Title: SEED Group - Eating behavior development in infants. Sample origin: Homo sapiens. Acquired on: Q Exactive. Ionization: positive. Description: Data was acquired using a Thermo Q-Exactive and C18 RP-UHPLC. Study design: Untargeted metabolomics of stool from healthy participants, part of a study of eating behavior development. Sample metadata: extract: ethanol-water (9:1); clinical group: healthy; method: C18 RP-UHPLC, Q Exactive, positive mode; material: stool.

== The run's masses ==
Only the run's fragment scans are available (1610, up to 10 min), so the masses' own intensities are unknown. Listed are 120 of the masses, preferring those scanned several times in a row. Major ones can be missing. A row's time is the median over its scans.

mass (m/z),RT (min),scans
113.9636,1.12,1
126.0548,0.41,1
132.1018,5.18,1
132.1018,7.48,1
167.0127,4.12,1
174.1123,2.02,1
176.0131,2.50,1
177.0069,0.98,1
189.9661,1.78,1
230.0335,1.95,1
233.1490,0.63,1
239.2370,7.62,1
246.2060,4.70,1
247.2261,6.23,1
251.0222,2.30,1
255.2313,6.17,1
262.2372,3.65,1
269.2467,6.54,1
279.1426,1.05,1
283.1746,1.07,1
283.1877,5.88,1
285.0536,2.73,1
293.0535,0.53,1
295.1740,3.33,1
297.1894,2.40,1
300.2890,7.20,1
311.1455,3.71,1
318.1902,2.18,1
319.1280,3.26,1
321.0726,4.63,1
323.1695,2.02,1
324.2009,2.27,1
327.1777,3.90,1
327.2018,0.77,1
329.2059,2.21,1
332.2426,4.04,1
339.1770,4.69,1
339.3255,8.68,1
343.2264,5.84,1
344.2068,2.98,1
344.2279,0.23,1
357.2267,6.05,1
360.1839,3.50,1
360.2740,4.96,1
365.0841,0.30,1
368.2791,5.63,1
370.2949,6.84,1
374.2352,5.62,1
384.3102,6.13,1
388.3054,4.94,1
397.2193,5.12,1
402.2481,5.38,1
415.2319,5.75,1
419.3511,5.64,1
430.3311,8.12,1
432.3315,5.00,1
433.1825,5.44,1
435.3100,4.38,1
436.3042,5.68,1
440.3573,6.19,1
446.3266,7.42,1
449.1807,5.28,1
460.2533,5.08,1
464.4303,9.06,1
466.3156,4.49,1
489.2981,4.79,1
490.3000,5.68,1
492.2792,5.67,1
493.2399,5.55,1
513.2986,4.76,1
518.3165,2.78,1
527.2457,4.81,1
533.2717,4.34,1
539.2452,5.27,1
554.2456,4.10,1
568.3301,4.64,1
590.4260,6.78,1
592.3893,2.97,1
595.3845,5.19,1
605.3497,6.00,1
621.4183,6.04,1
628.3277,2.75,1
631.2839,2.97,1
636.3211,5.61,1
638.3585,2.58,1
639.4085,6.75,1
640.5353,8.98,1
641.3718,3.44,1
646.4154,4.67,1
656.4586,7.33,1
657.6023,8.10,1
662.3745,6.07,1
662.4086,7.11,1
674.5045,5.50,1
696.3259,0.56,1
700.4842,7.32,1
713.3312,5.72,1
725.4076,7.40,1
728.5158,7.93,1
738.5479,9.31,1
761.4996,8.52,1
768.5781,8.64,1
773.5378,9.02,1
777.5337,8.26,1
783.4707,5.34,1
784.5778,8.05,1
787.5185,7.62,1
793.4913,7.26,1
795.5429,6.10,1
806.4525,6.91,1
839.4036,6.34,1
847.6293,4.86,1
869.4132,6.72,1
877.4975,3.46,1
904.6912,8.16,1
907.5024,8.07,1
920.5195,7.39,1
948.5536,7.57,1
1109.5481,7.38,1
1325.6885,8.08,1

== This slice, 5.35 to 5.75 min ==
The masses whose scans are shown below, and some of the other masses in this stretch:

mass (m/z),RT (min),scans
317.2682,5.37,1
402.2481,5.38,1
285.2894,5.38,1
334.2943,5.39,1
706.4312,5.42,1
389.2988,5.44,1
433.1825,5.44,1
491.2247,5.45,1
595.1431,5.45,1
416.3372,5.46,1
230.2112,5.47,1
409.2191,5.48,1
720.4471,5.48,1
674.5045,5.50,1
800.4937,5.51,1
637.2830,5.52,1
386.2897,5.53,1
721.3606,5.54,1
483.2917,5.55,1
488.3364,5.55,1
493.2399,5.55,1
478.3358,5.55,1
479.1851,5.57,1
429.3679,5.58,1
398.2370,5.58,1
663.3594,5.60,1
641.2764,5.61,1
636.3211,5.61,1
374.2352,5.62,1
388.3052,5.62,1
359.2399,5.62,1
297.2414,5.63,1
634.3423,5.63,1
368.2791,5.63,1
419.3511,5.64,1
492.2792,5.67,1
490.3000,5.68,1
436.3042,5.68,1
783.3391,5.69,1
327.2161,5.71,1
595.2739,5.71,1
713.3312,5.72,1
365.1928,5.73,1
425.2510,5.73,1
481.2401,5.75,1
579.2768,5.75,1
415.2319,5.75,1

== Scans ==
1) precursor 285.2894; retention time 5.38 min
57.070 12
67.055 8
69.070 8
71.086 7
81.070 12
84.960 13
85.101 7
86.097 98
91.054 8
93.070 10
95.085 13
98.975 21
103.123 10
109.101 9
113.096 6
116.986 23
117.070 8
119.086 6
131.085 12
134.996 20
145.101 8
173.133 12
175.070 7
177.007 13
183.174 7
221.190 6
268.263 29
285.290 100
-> C17H37N2O+; most likely C17H36N2O as [M+H]+. No structure assigned. Estimated probability 0.87.

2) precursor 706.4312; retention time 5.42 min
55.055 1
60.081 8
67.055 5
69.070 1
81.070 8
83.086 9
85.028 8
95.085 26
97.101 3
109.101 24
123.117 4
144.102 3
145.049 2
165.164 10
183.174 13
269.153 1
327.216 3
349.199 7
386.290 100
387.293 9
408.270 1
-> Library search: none. Formula candidates: C42H60NO8+ 0.24. By mass alone: 165.164 C12H21+, 109.101 C8H13+, 95.085 C7H11+, 85.028 C4H5O2+, 83.086 C6H11+.

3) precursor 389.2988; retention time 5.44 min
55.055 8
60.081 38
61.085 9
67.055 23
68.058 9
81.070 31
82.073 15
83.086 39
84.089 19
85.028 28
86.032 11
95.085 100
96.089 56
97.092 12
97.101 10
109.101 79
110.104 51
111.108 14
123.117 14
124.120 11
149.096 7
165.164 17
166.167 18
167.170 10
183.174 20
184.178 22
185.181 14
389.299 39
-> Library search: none. No confident formula. By mass alone: 109.101 C8H13+, 95.085 C7H11+, 83.086 C6H11+, 81.070 C6H9+, 60.081 C3H10N+.

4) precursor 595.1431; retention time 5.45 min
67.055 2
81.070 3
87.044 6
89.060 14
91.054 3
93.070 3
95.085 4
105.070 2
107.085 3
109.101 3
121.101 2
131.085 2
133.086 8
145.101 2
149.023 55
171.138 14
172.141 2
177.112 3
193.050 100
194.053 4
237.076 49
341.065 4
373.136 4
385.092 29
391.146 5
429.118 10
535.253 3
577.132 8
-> [M+H]+ of C30H26O13; best candidate, uncertain: O=C(O)c1ccc(C(=O)OCCOC(=O)c2ccc(C(=O)OCCOC(=O)c3ccc(C(=O)OCCO)cc3)cc2)cc1. Estimated probability 0.57.
Chance of each structure for C30H26O13 [M+H]+: O=C(O)c1ccc(C(=O)OCCOC(=O)c2ccc(C(=O)OCCOC(=O)c3ccc(C(=O)OCCO)cc3)cc2)cc1 0.57; something else 0.43

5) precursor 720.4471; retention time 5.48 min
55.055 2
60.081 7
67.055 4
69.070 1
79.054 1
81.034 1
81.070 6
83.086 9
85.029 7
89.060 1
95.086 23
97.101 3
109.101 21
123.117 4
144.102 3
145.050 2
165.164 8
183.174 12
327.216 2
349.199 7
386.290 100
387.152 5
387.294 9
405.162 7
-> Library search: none. Formula candidates: C40H66NO8S+ 0.18. By mass alone: 165.164 C12H21+, 109.101 C8H13+, 95.086 C7H11+, 83.086 C6H11+, 60.081 C3H10N+.

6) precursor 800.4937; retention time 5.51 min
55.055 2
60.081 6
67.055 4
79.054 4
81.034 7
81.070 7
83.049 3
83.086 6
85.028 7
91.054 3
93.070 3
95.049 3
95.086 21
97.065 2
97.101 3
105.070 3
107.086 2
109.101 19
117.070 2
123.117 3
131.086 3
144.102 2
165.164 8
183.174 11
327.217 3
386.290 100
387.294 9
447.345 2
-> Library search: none. No confident formula. By mass alone: 165.164 C12H21+, 109.101 C8H13+, 95.086 C7H11+, 85.028 C4H5O2+, 81.070 C6H9+.

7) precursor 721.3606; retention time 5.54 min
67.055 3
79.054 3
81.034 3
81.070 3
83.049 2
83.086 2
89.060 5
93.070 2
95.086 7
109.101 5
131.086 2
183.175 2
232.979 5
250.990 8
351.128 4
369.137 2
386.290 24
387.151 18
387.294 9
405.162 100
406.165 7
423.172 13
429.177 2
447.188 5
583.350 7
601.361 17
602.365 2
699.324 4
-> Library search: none. No confident formula. By mass alone: 109.101 C8H13+, 95.086 C7H11+, 89.060 C4H9O2+.

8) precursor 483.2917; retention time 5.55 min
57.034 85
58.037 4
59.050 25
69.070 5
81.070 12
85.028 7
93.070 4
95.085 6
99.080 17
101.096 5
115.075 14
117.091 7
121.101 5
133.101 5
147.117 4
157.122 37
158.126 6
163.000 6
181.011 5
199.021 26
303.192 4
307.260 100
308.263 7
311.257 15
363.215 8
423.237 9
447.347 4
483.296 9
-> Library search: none. Formula candidates: C24H44NaO8+ 0.13. Mass differences fit C6H8O6 to 307.260. By mass alone: 157.122 C9H17O2+, 115.075 C6H11O2+, 99.080 C6H11O+, 59.050 C3H7O+, 57.034 C3H5O+.

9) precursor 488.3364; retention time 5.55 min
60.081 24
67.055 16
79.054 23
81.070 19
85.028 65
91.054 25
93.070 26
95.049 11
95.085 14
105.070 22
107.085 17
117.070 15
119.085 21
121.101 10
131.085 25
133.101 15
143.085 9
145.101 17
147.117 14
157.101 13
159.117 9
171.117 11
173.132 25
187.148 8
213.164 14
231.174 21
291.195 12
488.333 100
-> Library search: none. Formula candidates: C29H46NO5+ 0.87. By mass alone: 173.132 C13H17+, 131.085 C10H11+, 93.070 C7H9+, 91.054 C7H7+, 85.028 C4H5O2+.

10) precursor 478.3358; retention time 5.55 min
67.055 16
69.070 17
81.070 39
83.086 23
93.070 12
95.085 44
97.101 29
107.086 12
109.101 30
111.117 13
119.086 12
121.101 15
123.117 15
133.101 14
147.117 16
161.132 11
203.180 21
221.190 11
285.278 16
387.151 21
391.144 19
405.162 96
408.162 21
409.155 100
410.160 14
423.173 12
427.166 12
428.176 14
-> Tentative composition C24H48NO8+. Estimated probability 0.68.
Chance of each structure for C24H44O8 [M+NH4]+: 3,4,5-trihydroxy-6-octadecanoyloxyoxane-2-carboxylic acid, CCCCCCCCCCCCCCCCCC(=O)OC1OC(C(=O)O)C(O)C(O)C1O (in silico) 0.17; something else 0.83

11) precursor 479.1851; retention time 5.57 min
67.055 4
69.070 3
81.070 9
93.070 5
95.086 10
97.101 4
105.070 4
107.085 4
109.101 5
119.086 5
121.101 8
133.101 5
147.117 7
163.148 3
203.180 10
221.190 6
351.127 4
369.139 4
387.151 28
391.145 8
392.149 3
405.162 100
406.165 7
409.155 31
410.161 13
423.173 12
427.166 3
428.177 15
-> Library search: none. No confident formula. By mass alone: 147.117 C11H15+, 95.086 C7H11+, 93.070 C7H9+, 81.070 C6H9+.

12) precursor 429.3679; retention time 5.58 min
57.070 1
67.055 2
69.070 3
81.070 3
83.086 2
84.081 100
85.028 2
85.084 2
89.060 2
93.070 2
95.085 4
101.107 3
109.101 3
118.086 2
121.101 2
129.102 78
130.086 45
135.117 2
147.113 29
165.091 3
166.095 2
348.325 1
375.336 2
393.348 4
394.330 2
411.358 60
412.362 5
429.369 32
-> [M+H]+ of C24H48N2O4; a weak lead is 6-amino-2-(12-hydroxyoctadecanoylamino)hexanoic acid, CCCCCCC(O)CCCCCCCCCCC(=O)NC(CCCCN)C(=O)O or something close to it. Estimated probability 0.52. Class: Carboxylic acids and derivatives.
Chance of each structure for C24H48N2O4 [M+H]+: 6-amino-2-(12-hydroxyoctadecanoylamino)hexanoic acid, CCCCCCC(O)CCCCCCCCCCC(=O)NC(CCCCN)C(=O)O 0.26; CCCCCCC(O)CCCCCCCCCCC(=O)NCCCCC(N)C(=O)O (in silico) 0.03; something else 0.71

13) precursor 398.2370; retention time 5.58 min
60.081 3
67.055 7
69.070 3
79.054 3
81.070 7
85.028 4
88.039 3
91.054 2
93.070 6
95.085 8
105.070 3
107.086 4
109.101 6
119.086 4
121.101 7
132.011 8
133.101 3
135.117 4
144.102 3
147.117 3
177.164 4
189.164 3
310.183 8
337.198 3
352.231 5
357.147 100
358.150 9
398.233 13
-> Tentative composition C21H36NO4S+. A better scan would help confirm this. Much of the strong signal is not assigned to this ion.

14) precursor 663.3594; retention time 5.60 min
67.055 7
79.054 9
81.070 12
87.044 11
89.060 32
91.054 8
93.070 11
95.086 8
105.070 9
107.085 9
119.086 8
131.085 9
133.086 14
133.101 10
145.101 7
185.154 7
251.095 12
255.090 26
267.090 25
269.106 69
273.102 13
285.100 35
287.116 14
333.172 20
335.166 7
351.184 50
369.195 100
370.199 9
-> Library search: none. No confident formula. By mass alone: 131.085 C10H11+, 93.070 C7H9+, 89.060 C4H9O2+, 87.044 C4H7O2+, 81.070 C6H9+.

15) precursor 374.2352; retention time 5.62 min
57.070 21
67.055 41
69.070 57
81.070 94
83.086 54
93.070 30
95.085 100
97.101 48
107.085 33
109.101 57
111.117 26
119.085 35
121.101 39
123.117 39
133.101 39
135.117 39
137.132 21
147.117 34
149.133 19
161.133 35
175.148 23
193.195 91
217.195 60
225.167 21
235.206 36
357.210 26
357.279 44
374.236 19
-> C19H36NO4S+; most likely C19H35NO4S as [M+H]+. No structure assigned. Estimated probability 0.82.
Chance of each structure for C19H35NO4S [M+H]+: CCCCCCC=CCCCCCC(CC(=O)O)SCC(N)C(=O)O (in silico) 0.10; something else 0.90

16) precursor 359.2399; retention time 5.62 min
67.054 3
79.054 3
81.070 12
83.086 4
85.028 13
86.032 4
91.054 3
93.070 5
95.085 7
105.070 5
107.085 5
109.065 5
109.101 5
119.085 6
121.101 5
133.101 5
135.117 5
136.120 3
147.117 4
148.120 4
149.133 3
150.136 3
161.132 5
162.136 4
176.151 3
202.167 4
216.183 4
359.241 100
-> C17H36NaO6+; most likely C17H36O6 as [M+Na]+. No structure assigned. This ion alone may not settle the call. Estimated probability 0.75.

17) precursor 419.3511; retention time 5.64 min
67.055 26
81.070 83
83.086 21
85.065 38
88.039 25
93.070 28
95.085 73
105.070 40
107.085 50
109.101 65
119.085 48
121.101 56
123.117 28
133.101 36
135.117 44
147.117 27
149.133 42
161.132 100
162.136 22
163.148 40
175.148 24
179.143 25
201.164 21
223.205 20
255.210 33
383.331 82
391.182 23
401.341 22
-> C27H47O3+; most likely C27H46O3 as [M+H]+. No structure assigned. Estimated probability 0.75.

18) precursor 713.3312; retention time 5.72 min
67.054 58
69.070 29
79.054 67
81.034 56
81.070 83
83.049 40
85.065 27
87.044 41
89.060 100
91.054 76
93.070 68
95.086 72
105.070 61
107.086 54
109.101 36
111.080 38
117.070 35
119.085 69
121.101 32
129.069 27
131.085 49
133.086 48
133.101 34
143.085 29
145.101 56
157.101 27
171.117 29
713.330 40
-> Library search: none. Formula candidates: C42H49O10+ 0.49. By mass alone: 119.085 C9H11+, 95.086 C7H11+, 91.054 C7H7+, 89.060 C4H9O2+, 81.070 C6H9+.

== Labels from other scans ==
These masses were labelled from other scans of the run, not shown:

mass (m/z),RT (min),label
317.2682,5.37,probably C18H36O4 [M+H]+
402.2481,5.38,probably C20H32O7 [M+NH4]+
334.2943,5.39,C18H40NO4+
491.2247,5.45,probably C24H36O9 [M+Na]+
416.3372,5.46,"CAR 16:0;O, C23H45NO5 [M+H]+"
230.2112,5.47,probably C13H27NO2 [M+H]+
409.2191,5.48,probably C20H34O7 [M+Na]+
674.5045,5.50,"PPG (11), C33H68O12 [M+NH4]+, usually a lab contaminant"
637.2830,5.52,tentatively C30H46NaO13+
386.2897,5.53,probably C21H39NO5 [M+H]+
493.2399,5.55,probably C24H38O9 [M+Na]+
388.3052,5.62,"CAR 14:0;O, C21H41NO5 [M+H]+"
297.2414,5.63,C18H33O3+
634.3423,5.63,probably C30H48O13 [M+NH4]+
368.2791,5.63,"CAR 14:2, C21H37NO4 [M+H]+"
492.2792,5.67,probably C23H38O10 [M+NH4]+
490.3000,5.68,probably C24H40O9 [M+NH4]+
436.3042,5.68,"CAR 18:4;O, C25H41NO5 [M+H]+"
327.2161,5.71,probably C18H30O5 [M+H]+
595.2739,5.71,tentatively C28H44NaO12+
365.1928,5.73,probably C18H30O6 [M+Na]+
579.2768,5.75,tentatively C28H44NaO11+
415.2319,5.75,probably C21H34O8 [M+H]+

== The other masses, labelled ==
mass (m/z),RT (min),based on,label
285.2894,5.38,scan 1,probably C17H36N2O [M+H]+
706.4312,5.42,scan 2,unassigned
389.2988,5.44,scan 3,unassigned
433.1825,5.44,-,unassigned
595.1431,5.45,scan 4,"tentatively O=C(O)c1ccc(C(=O)OCCOC(=O)c2ccc(C(=O)OCCOC(=O)c3ccc(C(=O)OCCO)cc3)cc2)cc1, C30H26O13 [M+H]+, usually a lab contaminant"
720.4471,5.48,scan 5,unassigned
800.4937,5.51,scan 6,unassigned
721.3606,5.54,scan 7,unassigned
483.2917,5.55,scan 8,unassigned
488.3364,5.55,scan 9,unassigned
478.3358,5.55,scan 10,tentatively C24H48NO8+
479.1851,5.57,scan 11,unassigned
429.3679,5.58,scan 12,"tentatively 6-amino-2-(12-hydroxyoctadecanoylamino)hexanoic acid or an isomer, C24H48N2O4 [M+H]+"
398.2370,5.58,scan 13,tentatively C21H36NO4S+ (the spectrum may be mixed)
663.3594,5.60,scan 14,unassigned
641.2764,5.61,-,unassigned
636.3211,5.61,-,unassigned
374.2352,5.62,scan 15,probably C19H35NO4S [M+H]+
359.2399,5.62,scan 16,probably C17H36O6 [M+Na]+
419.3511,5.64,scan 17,probably C27H46O3 [M+H]+
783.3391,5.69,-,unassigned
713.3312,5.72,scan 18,unassigned
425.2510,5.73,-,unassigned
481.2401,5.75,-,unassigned